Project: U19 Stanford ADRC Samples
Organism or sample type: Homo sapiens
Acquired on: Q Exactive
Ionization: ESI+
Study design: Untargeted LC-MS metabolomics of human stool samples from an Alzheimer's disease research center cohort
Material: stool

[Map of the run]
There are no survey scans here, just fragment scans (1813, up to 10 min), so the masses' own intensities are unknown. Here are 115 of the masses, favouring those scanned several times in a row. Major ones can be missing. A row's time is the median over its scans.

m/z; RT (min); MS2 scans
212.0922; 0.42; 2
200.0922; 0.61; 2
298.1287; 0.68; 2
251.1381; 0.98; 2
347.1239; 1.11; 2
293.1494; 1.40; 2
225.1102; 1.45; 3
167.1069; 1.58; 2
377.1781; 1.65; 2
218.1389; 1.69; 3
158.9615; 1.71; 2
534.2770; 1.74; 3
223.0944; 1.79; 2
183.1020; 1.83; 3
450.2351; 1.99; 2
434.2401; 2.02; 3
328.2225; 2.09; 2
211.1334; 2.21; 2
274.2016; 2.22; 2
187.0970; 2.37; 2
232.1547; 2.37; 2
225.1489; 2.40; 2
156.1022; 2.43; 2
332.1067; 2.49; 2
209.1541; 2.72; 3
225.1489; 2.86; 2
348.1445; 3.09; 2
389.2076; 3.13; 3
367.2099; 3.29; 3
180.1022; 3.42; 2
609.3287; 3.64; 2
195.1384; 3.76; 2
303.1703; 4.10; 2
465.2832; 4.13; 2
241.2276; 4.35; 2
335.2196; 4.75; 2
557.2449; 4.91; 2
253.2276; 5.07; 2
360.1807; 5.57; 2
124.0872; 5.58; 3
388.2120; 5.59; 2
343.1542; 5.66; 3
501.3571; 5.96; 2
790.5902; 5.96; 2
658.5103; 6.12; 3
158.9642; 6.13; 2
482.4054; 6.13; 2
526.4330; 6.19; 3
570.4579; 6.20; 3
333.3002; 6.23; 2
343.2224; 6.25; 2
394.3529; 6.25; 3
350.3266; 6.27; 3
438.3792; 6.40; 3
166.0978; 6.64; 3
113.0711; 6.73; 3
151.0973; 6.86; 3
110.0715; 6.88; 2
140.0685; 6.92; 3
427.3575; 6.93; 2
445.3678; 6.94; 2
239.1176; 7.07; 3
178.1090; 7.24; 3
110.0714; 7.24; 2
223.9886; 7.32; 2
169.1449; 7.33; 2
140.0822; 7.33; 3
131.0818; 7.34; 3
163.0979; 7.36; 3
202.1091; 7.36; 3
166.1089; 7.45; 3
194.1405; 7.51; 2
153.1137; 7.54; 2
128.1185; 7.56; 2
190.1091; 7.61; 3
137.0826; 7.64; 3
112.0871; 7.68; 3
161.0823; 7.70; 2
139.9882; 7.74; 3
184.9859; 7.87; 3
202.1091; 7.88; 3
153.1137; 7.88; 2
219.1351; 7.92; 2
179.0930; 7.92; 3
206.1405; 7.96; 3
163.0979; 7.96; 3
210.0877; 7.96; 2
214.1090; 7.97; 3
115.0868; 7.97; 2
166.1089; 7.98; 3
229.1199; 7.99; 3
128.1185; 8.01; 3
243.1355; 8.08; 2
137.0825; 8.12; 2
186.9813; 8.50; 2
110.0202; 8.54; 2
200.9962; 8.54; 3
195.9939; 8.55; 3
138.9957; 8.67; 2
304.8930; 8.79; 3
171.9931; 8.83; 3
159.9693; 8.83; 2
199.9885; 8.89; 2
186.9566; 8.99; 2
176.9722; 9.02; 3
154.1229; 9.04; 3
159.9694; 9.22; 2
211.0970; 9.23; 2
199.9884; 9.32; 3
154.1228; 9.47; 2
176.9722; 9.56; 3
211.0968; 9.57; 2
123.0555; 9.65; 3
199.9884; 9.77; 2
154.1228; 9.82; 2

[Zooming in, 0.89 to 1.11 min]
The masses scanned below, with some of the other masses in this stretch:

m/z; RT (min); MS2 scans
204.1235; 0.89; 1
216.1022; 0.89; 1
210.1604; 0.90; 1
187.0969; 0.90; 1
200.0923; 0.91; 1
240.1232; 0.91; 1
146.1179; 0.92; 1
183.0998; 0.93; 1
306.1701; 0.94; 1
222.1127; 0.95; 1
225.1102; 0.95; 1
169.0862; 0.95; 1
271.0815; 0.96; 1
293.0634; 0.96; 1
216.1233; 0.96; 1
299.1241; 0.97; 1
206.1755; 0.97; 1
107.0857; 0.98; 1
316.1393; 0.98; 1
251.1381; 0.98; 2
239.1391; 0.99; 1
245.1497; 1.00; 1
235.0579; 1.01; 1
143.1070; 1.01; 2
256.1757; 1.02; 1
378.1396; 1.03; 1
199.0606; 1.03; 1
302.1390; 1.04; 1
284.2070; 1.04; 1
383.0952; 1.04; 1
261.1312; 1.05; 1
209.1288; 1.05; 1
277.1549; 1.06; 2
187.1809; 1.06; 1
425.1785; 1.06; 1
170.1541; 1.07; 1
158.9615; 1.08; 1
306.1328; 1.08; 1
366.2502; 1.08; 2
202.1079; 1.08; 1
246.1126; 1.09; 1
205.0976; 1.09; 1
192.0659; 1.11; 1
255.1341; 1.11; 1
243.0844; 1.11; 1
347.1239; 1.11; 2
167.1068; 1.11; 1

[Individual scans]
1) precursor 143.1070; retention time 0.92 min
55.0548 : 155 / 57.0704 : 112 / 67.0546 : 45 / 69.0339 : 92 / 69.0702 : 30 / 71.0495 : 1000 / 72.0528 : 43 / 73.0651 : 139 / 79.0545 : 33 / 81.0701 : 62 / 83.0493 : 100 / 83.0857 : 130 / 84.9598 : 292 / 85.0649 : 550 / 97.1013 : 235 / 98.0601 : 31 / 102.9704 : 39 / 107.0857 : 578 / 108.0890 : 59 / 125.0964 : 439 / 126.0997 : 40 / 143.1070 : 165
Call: Ion formula C8H15O2+; adduct and structure open. Estimated probability 1.00.
Annotated peaks:
  m/z 55.0548 C4H7+ (C4H8O2 lost)
  m/z 57.0704 C4H9+ (C4H6O2 lost)
  m/z 67.0546 C5H7+ (C3H8O2 lost)
  m/z 69.0339 C4H5O+ (C4H10O lost)
  m/z 71.0495 C4H7O+ (C4H8O lost)
  m/z 73.0651 C4H9O+ (C4H6O lost)
  m/z 81.0701 C6H9+ (C2H6O2 lost)
  m/z 83.0493 C5H7O+ (C3H8O lost)
  m/z 83.0857 C6H11+ (C2H4O2 lost)
  m/z 85.0649 C5H9O+ (C3H6O lost)
  m/z 97.1013 C7H13+ (CH2O2 lost)
  m/z 107.0857 C8H11+ (2 H2O lost)
  m/z 125.0964 C8H13O+ (H2O lost)
  m/z 143.1070 precursor

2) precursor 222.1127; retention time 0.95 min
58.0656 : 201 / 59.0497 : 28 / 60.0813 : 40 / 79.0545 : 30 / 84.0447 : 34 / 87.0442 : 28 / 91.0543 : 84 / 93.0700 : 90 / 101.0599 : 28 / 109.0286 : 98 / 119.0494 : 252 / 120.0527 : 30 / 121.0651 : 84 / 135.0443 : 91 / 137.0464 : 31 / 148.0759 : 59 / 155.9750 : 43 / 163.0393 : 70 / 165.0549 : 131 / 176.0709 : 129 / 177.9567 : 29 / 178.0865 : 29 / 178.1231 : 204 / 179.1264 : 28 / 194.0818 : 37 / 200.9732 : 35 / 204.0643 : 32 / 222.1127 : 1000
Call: Ion formula C12H16NO3+; adduct and structure open. Estimated probability 1.00.
Annotated peaks:
  m/z 58.0656 C3H8N+
  m/z 59.0497 C3H7O+
  m/z 60.0813 C3H10N+
  m/z 79.0545 C6H7+
  m/z 84.0447 C4H6NO+
  m/z 87.0442 C4H7O2+
  m/z 91.0543 C7H7+
  m/z 93.0700 C7H9+
  m/z 101.0599 C5H9O2+
  m/z 109.0286 C6H5O2+
  m/z 119.0494 C8H7O+
  m/z 121.0651 C8H9O+
  m/z 135.0443 C8H7O2+ (C4H9NO lost)
  m/z 148.0759 C9H10NO+ (C3H6O2 lost)
  m/z 163.0393 C9H7O3+ (C3H9N lost)
  m/z 165.0549 C9H9O3+ (C3H7N lost)
  m/z 176.0709 C10H10NO2+ (C2H6O lost)
  m/z 178.0865 C10H12NO2+ (C2H4O lost)
  m/z 178.1231 C11H16NO+ (CO2 lost)
  m/z 194.0818 C10H12NO3+ (C2H4 lost)
  m/z 222.1127 precursor

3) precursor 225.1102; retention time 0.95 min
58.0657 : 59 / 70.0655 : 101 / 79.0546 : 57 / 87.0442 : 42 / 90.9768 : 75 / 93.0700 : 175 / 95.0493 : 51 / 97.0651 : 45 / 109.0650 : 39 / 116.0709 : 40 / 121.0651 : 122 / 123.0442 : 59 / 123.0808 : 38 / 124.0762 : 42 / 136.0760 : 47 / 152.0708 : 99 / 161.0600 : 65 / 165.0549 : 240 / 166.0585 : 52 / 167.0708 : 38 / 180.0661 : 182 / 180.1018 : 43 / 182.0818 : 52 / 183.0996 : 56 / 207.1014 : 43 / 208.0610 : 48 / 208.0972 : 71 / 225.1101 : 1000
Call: Precursor loses C2H2O to 183.0996. Small ions: 152.0708 C8H10NO2+, 116.0709 C5H10NO2+, 97.0651 C6H9O+, 87.0442 C4H7O2+, 70.0655 C4H8N+, 58.0657 C3H8N+. Often a marker: 70.0655 (proline immonium); isomers are possible.

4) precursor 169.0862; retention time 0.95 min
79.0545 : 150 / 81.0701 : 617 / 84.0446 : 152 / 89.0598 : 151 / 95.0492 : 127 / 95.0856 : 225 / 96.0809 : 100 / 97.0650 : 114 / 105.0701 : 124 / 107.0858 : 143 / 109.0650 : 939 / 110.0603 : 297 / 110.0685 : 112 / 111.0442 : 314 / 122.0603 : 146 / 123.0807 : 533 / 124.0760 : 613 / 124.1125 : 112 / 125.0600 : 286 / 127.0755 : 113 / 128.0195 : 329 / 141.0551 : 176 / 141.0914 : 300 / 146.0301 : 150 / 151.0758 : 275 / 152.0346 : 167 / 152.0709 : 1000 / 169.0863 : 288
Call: C9H13O3+; most likely C9H12O3 as [M+H]+. No structure assigned. Estimated probability 0.86.
Annotated peaks:
  m/z 79.0545 C6H7+ (C3H6O3 lost)
  m/z 81.0701 C6H9+ (C3H4O3 lost)
  m/z 89.0598 C4H9O2+ (C5H4O lost)
  m/z 95.0492 C6H7O+ (C3H6O2 lost)
  m/z 95.0856 C7H11+ (C2H2O3 lost)
  m/z 97.0650 C6H9O+ (C3H4O2 lost)
  m/z 105.0701 C8H9+ (CH2O2 + H2O lost)
  m/z 107.0858 C8H11+ (CH2O3 lost)
  m/z 109.0650 C7H9O+ (C2H4O2 lost)
  m/z 111.0442 C6H7O2+ (C3H6O lost)
  m/z 123.0807 C8H11O+ (CH2O2 lost)
  m/z 125.0600 C7H9O2+ (C2H4O lost)
  m/z 127.0755 C7H11O2+ (C2H2O lost)
  m/z 141.0551 C7H9O3+ (C2H4 lost)
  m/z 141.0914 C8H13O2+ (CO lost)
  m/z 151.0758 C9H11O2+ (H2O lost)
  m/z 169.0863 precursor

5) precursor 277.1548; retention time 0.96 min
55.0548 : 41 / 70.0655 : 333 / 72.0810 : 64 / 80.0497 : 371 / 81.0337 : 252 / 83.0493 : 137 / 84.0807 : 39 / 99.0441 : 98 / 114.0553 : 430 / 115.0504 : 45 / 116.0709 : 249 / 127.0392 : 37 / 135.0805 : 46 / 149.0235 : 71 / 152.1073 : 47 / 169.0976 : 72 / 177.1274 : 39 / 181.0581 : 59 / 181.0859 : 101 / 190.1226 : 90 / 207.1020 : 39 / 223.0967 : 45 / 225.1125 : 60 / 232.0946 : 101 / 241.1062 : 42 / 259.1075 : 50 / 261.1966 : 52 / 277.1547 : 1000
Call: Tentatively O=C(O)C1CCCN1C(=O)CCCC[n+]1ccccc1 (C15H21N2O3, [M]+). Estimated probability 0.63. Class: Carboxylic acids and derivatives. This scan alone may not settle the call.
Candidates for C15H21N2O3 [M]+, with the chance of each:
  0.63 O=C(O)C1CCCN1C(=O)CCCC[n+]1ccccc1
  0.37 something else
Annotated peaks:
  m/z 55.0548 C4H7+
  m/z 70.0655 C4H8N+
  m/z 72.0810 C4H10N+
  m/z 80.0497 C5H6N+
  m/z 81.0337 C5H5O+
  m/z 83.0493 C5H7O+
  m/z 84.0807 C5H10N+
  m/z 99.0441 C5H7O2+
  m/z 114.0553 C5H8NO2+
  m/z 115.0504 C4H7N2O2+
  m/z 116.0709 C5H10NO2+
  m/z 127.0392 C6H7O3+
  m/z 135.0805 C9H11O+
  m/z 149.0235 C8H5O3+
  m/z 152.1073 C9H14NO+
  m/z 169.0976 C8H13N2O2+
  m/z 177.1274 C12H17O+
  m/z 181.0859 C10H13O3+ (C5H8N2 lost)
  m/z 190.1226 C12H16NO+ (C3H5NO2 lost)
  m/z 207.1020 C12H15O3+ (C3H6N2 lost)
  m/z 277.1547 precursor

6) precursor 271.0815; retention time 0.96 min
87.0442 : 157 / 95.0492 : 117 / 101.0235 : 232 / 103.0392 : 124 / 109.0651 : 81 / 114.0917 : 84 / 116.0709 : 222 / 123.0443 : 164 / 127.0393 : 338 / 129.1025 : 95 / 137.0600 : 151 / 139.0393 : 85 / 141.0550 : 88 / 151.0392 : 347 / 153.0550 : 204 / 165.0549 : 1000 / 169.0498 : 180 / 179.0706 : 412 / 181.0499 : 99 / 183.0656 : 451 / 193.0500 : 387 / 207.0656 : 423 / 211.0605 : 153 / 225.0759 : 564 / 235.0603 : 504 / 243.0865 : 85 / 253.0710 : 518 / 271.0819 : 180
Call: C12H15O7+; most likely C12H14O7 as [M+H]+. No structure assigned. Estimated probability 0.89.
Annotated peaks:
  m/z 87.0442 C4H7O2+
  m/z 95.0492 C6H7O+
  m/z 101.0235 C4H5O3+
  m/z 103.0392 C4H7O3+
  m/z 109.0651 C7H9O+
  m/z 123.0443 C7H7O2+
  m/z 127.0393 C6H7O3+
  m/z 137.0600 C8H9O2+
  m/z 139.0393 C7H7O3+
  m/z 141.0550 C7H9O3+
  m/z 151.0392 C8H7O3+
  m/z 153.0550 C8H9O3+
  m/z 165.0549 C9H9O3+
  m/z 169.0498 C8H9O4+
  m/z 179.0706 C10H11O3+ (C2H4O4 lost)
  m/z 181.0499 C9H9O4+ (C3H6O3 lost)
  m/z 183.0656 C9H11O4+ (C3H4O3 lost)
  m/z 193.0500 C10H9O4+ (C2H6O3 lost)
  m/z 207.0656 C11H11O4+ (CH2O2 + H2O lost)
  m/z 211.0605 C10H11O5+ (C2H4O2 lost)
  m/z 225.0759 C11H13O5+ (CH2O2 lost)
  m/z 235.0603 C12H11O5+ (2 H2O lost)
  m/z 243.0865 C11H15O6+ (CO lost)
  m/z 253.0710 C12H13O6+ (H2O lost)
  m/z 271.0819 precursor

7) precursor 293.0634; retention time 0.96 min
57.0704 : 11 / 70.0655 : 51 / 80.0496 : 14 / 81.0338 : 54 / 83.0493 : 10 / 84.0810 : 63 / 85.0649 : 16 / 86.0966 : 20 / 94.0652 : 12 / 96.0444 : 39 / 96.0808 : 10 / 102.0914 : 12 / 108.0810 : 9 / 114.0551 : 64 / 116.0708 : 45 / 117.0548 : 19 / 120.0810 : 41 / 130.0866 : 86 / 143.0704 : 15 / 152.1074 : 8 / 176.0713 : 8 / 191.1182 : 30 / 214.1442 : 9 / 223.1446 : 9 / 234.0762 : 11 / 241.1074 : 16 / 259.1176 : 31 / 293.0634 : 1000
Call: Appears at about the same time as scan 6, and together they fit one molecule, C12H14O7, as [M+H]+ there and [M+Na]+ here. Going by this scan only: Small ions: 130.0866 C6H12NO2+, 117.0548 C5H9O3+, 116.0708 C5H10NO2+, 114.0551 C5H8NO2+, 86.0966 C5H12N+, 85.0649 C5H9O+, 84.0810 C5H10N+, 83.0493 C5H7O+, 81.0338 C5H5O+, 80.0496 C5H6N+, 70.0655 C4H8N+, 57.0704 C4H9+. Often a marker: 86.0966 (leucine or isoleucine immonium), 84.0810 (lysine or pipecolate immonium), 70.0655 (proline immonium); isomers are possible.

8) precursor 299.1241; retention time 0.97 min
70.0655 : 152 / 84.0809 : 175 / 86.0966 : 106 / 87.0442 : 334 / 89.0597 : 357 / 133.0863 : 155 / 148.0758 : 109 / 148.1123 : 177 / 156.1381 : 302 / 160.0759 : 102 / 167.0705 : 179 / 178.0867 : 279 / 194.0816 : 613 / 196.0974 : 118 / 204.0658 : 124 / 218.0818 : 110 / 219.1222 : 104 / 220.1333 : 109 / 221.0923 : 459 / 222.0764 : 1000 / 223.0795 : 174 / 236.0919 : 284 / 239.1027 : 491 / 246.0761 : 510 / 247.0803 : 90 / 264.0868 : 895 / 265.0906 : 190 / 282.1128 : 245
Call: Ion formula probably C13H19N2O6+. Estimated probability 0.74.
Candidates for C13H15NO6 [M+NH4]+, with the chance of each:
  0.16 O=C(O)CCc1cc(O)c2n(c1=O)C(C(=O)O)CCC2
  0.84 something else
Annotated peaks:
  m/z 70.0655 C4H8N+
  m/z 84.0809 C5H10N+
  m/z 86.0966 C5H12N+
  m/z 87.0442 C4H7O2+
  m/z 89.0597 C4H9O2+
  m/z 133.0863 C6H13O3+
  m/z 148.0758 C9H10NO+
  m/z 148.1123 C10H14N+
  m/z 160.0759 C10H10NO+
  m/z 167.0705 C9H11O3+
  m/z 178.0867 C10H12NO2+
  m/z 194.0816 C10H12NO3+
  m/z 196.0974 C10H14NO3+
  m/z 204.0658 C11H10NO3+
  m/z 218.0818 C12H12NO3+
  m/z 221.0923 C11H13N2O3+ (C2H6O3 lost)
  m/z 222.0764 C11H12NO4+ (C2H7NO2 lost)
  m/z 236.0919 C12H14NO4+ (CH5NO2 lost)
  m/z 239.1027 C11H15N2O4+ (C2H4O2 lost)
  m/z 246.0761 C13H12NO4+ (2 H2O + NH3 lost)
  m/z 264.0868 C13H14NO5+ (H2O + NH3 lost)

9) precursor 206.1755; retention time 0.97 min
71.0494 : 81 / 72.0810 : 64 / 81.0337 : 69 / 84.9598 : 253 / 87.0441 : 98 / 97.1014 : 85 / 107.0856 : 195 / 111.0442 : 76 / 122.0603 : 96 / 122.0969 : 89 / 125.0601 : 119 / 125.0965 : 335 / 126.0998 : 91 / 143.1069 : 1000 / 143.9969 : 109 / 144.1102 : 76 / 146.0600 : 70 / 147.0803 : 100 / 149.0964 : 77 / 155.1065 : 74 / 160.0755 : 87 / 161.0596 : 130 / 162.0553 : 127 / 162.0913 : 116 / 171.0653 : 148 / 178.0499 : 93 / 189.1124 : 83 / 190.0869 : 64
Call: C10H24NO3+; most likely C10H20O3 as [M+NH4]+. No structure assigned. Estimated probability 0.84.
Annotated peaks:
  m/z 71.0494 C4H7O+
  m/z 81.0337 C5H5O+
  m/z 87.0441 C4H7O2+
  m/z 97.1014 C7H13+
  m/z 107.0856 C8H11+
  m/z 125.0965 C8H13O+
  m/z 143.1069 C8H15O2+

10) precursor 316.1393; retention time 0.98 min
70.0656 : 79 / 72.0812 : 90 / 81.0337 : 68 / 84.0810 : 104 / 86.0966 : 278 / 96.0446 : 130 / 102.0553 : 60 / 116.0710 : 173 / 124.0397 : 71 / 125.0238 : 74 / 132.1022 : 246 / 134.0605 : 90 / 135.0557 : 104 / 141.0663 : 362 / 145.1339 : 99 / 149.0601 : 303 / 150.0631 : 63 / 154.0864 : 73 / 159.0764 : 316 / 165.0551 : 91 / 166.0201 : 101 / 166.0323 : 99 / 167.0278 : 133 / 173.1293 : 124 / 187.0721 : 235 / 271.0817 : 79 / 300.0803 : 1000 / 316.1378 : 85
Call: Small ions: 159.0764 C6H11N2O3+, 154.0864 C8H12NO2+, 145.1339 C7H17N2O+, 141.0663 C6H9N2O2+, 132.1022 C6H14NO2+, 125.0238 C6H5O3+, 124.0397 C6H6NO2+, 116.0710 C5H10NO2+, 102.0553 C4H8NO2+, 96.0446 C5H6NO+, 86.0966 C5H12N+, 84.0810 C5H10N+, 81.0337 C5H5O+, 72.0812 C4H10N+, 70.0656 C4H8N+. Often a marker: 86.0966 (leucine or isoleucine immonium); isomers are possible.

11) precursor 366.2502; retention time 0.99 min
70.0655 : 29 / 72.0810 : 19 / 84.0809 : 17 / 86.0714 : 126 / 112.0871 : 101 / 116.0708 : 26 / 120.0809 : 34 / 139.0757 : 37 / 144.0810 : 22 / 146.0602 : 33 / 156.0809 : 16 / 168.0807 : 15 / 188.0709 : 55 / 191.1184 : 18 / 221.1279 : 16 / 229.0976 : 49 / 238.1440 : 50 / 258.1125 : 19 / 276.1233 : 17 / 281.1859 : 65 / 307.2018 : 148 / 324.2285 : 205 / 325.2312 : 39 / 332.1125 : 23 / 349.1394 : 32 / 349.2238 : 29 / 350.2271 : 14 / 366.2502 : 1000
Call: C18H32N5O3+; most likely C18H31N5O3 as [M+H]+. No structure assigned. Estimated probability 0.83.
Candidates for C18H31N5O3 [M+H]+, with the chance of each:
  0.19 N=C(N)N1CCN(CCCCN2C(=O)CC3(CCCC3)C(O)C2=O)CC1 (in silico)
  0.81 something else
Annotated peaks:
  m/z 70.0655 C4H8N+
  m/z 72.0810 C4H10N+
  m/z 84.0809 C5H10N+
  m/z 86.0714 C3H8N3+
  m/z 112.0871 C5H10N3+
  m/z 116.0708 C5H10NO2+
  m/z 120.0809 C8H10N+
  m/z 139.0757 C8H11O2+
  m/z 144.0810 C10H10N+
  m/z 146.0602 C9H8NO+
  m/z 156.0809 C11H10N+
  m/z 168.0807 C12H10N+
  m/z 188.0709 C11H10NO2+
  m/z 191.1184 C11H15N2O+
  m/z 221.1279 C12H17N2O2+
  m/z 238.1440 C13H20NO3+
  m/z 281.1859 C15H25N2O3+ (C3H7N3 lost)
  m/z 307.2018 C17H27N2O3+ (CH5N3 lost)
  m/z 324.2285 C17H30N3O3+ (CH2N2 lost)
  m/z 349.2238 C18H29N4O3+ (NH3 lost)
  m/z 366.2502 precursor

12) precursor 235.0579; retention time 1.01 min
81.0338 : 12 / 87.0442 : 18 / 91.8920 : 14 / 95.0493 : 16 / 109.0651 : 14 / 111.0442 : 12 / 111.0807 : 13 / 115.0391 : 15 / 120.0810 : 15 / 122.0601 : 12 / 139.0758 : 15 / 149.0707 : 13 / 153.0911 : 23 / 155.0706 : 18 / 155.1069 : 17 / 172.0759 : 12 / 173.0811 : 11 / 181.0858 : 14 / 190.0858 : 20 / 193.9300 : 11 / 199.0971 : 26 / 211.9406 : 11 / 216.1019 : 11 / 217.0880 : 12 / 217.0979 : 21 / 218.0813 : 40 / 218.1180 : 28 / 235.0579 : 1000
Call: Small ions: 155.0706 C8H11O3+, 115.0391 C5H7O3+, 111.0807 C7H11O+, 111.0442 C6H7O2+, 109.0651 C7H9O+, 95.0493 C6H7O+, 87.0442 C4H7O2+, 81.0338 C5H5O+.

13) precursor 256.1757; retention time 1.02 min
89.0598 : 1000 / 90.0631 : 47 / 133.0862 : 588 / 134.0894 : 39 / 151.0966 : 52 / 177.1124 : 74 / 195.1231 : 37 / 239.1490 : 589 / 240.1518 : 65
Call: pentaethylene glycol, OCCOCCOCCOCCOCCO; C10H22O6, [M+NH4]+. No standard was run. Estimated probability 0.91. Class: Organooxygen compounds.
Candidates for C10H22O6 [M+NH4]+, with the chance of each:
  0.91 pentaethylene glycol, OCCOCCOCCOCCOCCO
  0.09 something else
Annotated peaks:
  m/z 89.0598 C4H9O2+
  m/z 133.0862 C6H13O3+
  m/z 151.0966 C6H15O4+
  m/z 177.1124 C8H17O4+
  m/z 239.1490 C10H23O6+ (NH3 lost)

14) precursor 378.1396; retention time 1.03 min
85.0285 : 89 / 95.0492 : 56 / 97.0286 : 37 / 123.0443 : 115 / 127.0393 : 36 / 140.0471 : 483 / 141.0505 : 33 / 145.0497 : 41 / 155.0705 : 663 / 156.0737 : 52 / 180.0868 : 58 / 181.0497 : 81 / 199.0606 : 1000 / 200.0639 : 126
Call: Glucosyringic acid, COc1cc(C(=O)O)cc(OC)c1OC1OC(CO)C(O)C(O)C1O or a close isomer (C15H20O10, [M+NH4]+). Estimated probability 0.94. Class: Tannins.
Candidates for C15H20O10 [M+NH4]+, with the chance of each:
  0.40 Glucosyringic acid, COc1cc(C(=O)O)cc(OC)c1OC1OC(CO)C(O)C(O)C1O
  0.12 Benzoic acid + 1O, 2MeO, O-Hex, COc1cc(C(=O)OC2OC(CO)C(O)C(O)C2O)cc(OC)c1O
  0.48 something else
Annotated peaks:
  m/z 85.0285 C4H5O2+
  m/z 95.0492 C6H7O+
  m/z 123.0443 C7H7O2+
  m/z 140.0471 C7H8O3+•
  m/z 145.0497 C6H9O4+
  m/z 155.0705 C8H11O3+
  m/z 180.0868 C6H14NO5+
  m/z 181.0497 C9H9O4+
  m/z 199.0606 C9H11O5+

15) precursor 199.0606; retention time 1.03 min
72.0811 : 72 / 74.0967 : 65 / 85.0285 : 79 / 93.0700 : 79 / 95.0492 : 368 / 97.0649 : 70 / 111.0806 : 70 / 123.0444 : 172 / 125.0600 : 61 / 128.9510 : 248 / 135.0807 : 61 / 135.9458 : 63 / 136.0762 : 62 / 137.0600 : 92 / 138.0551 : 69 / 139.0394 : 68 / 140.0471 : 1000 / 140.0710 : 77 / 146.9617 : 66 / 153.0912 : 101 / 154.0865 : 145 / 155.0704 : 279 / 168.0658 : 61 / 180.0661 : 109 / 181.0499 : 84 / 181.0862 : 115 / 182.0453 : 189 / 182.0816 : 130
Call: [M+H]+ of C9H10O5; a weak lead is Syringic acid, COc1cc(C(=O)O)cc(OC)c1O or something close to it. Estimated probability 0.51.
Candidates for C9H10O5 [M+H]+, with the chance of each:
  0.26 Syringic acid, COc1cc(C(=O)O)cc(OC)c1O
  0.12 3-Hydroxy-4,5-dimethoxybenzoic acid, COc1cc(C(=O)O)cc(O)c1OC
  0.62 something else
Annotated peaks:
  m/z 85.0285 C4H5O2+
  m/z 93.0700 C7H9+
  m/z 95.0492 C6H7O+
  m/z 97.0649 C6H9O+
  m/z 111.0806 C7H11O+ (C2O4 lost)
  m/z 123.0444 C7H7O2+ (C2H4O3 lost)
  m/z 125.0600 C7H9O2+ (C2H2O3 lost)
  m/z 137.0600 C8H9O2+ (CH2O3 lost)
  m/z 139.0394 C7H7O3+ (C2H4O2 lost)
  m/z 140.0471 C7H8O3+•
  m/z 155.0704 C8H11O3+ (CO2 lost)
  m/z 181.0499 C9H9O4+ (H2O lost)

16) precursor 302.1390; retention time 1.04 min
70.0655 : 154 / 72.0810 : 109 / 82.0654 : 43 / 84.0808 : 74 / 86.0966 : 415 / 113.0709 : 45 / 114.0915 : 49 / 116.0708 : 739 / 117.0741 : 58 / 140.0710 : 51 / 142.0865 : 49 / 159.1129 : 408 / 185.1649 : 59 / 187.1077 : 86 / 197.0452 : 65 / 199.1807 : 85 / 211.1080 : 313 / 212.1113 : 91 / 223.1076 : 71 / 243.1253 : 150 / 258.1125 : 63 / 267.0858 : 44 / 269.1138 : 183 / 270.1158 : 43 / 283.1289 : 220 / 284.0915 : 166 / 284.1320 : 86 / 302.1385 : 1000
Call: Ion formula probably C17H20NO4+. This scan alone may not settle the call.

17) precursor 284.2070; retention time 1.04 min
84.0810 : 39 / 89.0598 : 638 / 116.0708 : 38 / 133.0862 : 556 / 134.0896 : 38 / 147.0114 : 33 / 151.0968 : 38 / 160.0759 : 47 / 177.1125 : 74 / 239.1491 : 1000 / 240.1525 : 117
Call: Tentatively 3,6,9,12,15-Pentaoxaheptadecan-1-ol, CCOCCOCCOCCOCCOCCO (C12H26O6, [M+NH4]+). Estimated probability 0.54. Class: Organooxygen compounds.
Candidates for C12H26O6 [M+NH4]+, with the chance of each:
  0.54 3,6,9,12,15-Pentaoxaheptadecan-1-ol, CCOCCOCCOCCOCCOCCO
  0.46 something else
Annotated peaks:
  m/z 89.0598 C4H9O2+
  m/z 133.0862 C6H13O3+
  m/z 239.1491 C10H23O6+ (C2H7N lost)

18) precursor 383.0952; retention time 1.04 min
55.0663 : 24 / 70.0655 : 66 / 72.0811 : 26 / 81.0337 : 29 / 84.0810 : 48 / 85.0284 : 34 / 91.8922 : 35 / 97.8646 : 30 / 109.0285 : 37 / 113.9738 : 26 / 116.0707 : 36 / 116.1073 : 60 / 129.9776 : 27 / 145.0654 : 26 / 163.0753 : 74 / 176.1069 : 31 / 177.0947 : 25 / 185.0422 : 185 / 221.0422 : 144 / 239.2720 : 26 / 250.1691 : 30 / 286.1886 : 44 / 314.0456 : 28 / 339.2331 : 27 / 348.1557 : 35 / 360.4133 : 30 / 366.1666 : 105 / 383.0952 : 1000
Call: Appears at about the same time as scan 14, and together they fit one molecule, C15H20O10, as [M+NH4]+ there and [M+Na]+ here. Without that clue: Precursor loses C6H10O5 to 221.0422. Small ions: 116.1073 C6H14NO+, 116.0707 C5H10NO2+, 109.0285 C6H5O2+, 85.0284 C4H5O2+, 84.0810 C5H10N+, 81.0337 C5H5O+, 72.0811 C4H10N+, 70.0655 C4H8N+. Often a marker: 84.0810 (lysine or pipecolate immonium), 70.0655 (proline immonium); isomers are possible.

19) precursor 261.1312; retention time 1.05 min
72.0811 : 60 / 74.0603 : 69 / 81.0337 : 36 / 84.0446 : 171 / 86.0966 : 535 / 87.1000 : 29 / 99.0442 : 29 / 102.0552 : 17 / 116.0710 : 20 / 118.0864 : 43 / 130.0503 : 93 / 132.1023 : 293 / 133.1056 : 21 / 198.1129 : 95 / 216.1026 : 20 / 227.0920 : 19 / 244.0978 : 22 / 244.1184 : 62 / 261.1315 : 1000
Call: Appears at about the same time as scan 13, and the two masses fit one molecule, C10H22O6, as [M+NH4]+ there and [M+Na]+ here. Going by this scan only: Small ions: 132.1023 C6H14NO2+, 118.0864 C5H12NO2+, 86.0966 C5H12N+, 84.0446 C4H6NO+, 81.0337 C5H5O+, 74.0603 C3H8NO+, 72.0811 C4H10N+. Often a marker: 86.0966 (leucine or isoleucine immonium), 84.0446 (glutamate or glutamine fragment); isomers are possible.

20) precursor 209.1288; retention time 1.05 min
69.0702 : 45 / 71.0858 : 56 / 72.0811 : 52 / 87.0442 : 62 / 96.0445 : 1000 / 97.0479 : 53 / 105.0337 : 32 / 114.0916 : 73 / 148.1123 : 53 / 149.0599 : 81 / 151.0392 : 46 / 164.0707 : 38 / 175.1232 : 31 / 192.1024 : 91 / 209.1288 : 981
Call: Ion formula C11H17N2O2+; adduct and structure open. Estimated probability 0.98.
Annotated peaks:
  m/z 69.0702 C5H9+
  m/z 71.0858 C5H11+
  m/z 72.0811 C4H10N+
  m/z 87.0442 C4H7O2+
  m/z 96.0445 C5H6NO+
  m/z 114.0916 C6H12NO+ (C5H5NO lost)
  m/z 148.1123 C10H14N+ (CH3NO2 lost)
  m/z 149.0599 C9H9O2+ (C2H8N2 lost)
  m/z 192.1024 C11H14NO2+ (NH3 lost)
  m/z 209.1288 precursor

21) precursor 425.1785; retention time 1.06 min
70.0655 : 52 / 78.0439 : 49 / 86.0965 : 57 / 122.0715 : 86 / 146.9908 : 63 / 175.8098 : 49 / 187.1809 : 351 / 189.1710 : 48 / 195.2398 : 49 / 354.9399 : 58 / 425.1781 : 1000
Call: Small ions: 122.0715 C6H8N3+, 86.0965 C5H12N+, 70.0655 C4H8N+. Often a marker: 86.0965 (leucine or isoleucine immonium); isomers are possible.

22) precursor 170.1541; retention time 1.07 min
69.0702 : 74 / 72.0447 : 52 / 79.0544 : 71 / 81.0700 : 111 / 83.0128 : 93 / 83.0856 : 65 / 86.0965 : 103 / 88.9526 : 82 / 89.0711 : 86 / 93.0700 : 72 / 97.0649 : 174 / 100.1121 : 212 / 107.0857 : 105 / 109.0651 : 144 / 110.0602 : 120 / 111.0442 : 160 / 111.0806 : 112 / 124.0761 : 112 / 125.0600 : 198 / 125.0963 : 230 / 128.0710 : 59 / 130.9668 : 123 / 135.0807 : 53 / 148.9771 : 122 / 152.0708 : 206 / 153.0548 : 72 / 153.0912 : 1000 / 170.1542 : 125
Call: C10H20NO+; most likely C10H19NO as [M+H]+. No structure assigned. Much of the strong signal is not assigned to this ion.

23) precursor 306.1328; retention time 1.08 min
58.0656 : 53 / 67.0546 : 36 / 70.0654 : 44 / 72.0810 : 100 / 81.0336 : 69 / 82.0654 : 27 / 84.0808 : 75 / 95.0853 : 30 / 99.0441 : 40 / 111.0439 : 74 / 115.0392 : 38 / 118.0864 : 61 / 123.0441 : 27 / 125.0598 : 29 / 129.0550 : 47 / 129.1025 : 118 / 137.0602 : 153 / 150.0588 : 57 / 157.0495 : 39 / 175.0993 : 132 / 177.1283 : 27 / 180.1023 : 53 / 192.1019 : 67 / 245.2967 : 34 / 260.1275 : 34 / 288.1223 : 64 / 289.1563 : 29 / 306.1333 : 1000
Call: Ion formula probably C16H20NO5+. This scan alone may not settle the call. Estimated probability 0.68.
Annotated peaks:
  m/z 58.0656 C3H8N+
  m/z 67.0546 C5H7+
  m/z 70.0654 C4H8N+
  m/z 72.0810 C4H10N+
  m/z 81.0336 C5H5O+
  m/z 82.0654 C5H8N+
  m/z 84.0808 C5H10N+
  m/z 95.0853 C7H11+
  m/z 99.0441 C5H7O2+
  m/z 111.0439 C6H7O2+
  m/z 115.0392 C5H7O3+
  m/z 118.0864 C5H12NO2+
  m/z 123.0441 C7H7O2+
  m/z 125.0598 C7H9O2+
  m/z 129.0550 C6H9O3+
  m/z 137.0602 C8H9O2+
  m/z 157.0495 C7H9O4+
  m/z 175.0993 C11H13NO+•
  m/z 177.1283 C12H17O+
  m/z 180.1023 C10H14NO2+
  m/z 192.1019 C11H14NO2+
  m/z 260.1275 C15H18NO3+ (CH2O2 lost)
  m/z 288.1223 C16H18NO4+ (H2O lost)
  m/z 306.1333 precursor

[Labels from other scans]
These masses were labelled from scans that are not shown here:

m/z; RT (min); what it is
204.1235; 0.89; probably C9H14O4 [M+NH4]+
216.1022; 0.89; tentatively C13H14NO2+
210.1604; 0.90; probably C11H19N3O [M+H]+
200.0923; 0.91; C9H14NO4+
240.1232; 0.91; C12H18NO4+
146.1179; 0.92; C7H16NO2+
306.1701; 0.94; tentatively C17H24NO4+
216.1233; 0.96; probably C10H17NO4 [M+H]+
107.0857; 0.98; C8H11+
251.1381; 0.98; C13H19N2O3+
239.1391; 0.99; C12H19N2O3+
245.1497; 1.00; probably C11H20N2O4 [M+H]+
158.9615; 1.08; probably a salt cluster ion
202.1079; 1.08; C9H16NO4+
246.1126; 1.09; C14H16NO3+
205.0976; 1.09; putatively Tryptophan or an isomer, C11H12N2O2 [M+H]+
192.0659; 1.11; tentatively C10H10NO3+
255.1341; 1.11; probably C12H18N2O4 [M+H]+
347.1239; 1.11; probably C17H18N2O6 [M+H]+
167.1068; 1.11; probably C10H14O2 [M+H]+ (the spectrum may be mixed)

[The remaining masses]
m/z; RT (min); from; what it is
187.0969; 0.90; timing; probably [M+H]+ of the molecule that gives 204.1235 (C9H14O4)
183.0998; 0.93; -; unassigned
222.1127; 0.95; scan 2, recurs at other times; C12H16NO3+ (perhaps background, or a peak's tail)
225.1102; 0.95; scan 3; unassigned
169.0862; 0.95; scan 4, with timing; probably [M+H-H2O]+ of the molecule that gives 204.1235 (C9H14O4)
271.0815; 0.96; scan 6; probably C12H14O7 [M+H]+
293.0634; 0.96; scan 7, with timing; probably [M+Na]+ of the molecule that gives 271.0815 (C12H14O7)
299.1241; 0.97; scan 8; tentatively C13H19N2O6+
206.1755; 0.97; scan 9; probably C10H20O3 [M+NH4]+
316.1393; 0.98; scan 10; unassigned
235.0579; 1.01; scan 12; unassigned
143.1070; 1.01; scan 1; C8H15O2+
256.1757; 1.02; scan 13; pentaethylene glycol, C10H22O6 [M+NH4]+, usually a lab contaminant
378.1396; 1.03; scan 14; Glucosyringic acid or an isomer, C15H20O10 [M+NH4]+
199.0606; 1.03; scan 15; tentatively Syringic acid or an isomer, C9H10O5 [M+H]+
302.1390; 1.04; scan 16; tentatively C17H20NO4+
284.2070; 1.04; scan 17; tentatively 3,6,9,12,15-Pentaoxaheptadecan-1-ol, C12H26O6 [M+NH4]+, usually a lab contaminant
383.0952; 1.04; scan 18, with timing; probably [M+Na]+ of the molecule that gives 378.1396 (Glucosyringic acid or an isomer)
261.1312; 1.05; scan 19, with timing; probably [M+Na]+ of the molecule that gives 256.1757 (pentaethylene glycol), usually a lab contaminant
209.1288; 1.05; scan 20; C11H17N2O2+
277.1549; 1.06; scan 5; tentatively O=C(O)C1CCCN1C(=O)CCCC[n+]1ccccc1, C15H21N2O3 [M]+
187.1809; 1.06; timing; probably [M+NH4]+ of the molecule that gives 170.1541 (C10H19NO)
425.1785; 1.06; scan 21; unassigned
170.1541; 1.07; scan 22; probably C10H19NO [M+H]+ (the spectrum may be mixed)
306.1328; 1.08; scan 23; tentatively C16H20NO5+
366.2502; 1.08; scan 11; probably C18H31N5O3 [M+H]+
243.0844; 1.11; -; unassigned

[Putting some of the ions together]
- At 0.89 min, 3 masses probably come from one molecule, C9H14O4: 204.1235 [M+NH4]+, 187.0969 [M+H]+ and 169.0862 [M+H-H2O]+.
- At 0.96 min, 2 masses probably come from one molecule, C12H14O7: 271.0815 [M+H]+ and 293.0634 [M+Na]+.
- At 1.02 min, 2 masses probably come from one molecule, pentaethylene glycol (C10H22O6), usually a lab contaminant: 256.1757 [M+NH4]+ and 261.1312 [M+Na]+.
- At 1.03 min, 2 masses probably come from one molecule, Glucosyringic acid or an isomer (C15H20O10): 378.1396 [M+NH4]+ and 383.0952 [M+Na]+.
- At 1.07 min, 2 masses probably come from one molecule, C10H19NO: 170.1541 [M+H]+ and 187.1809 [M+NH4]+.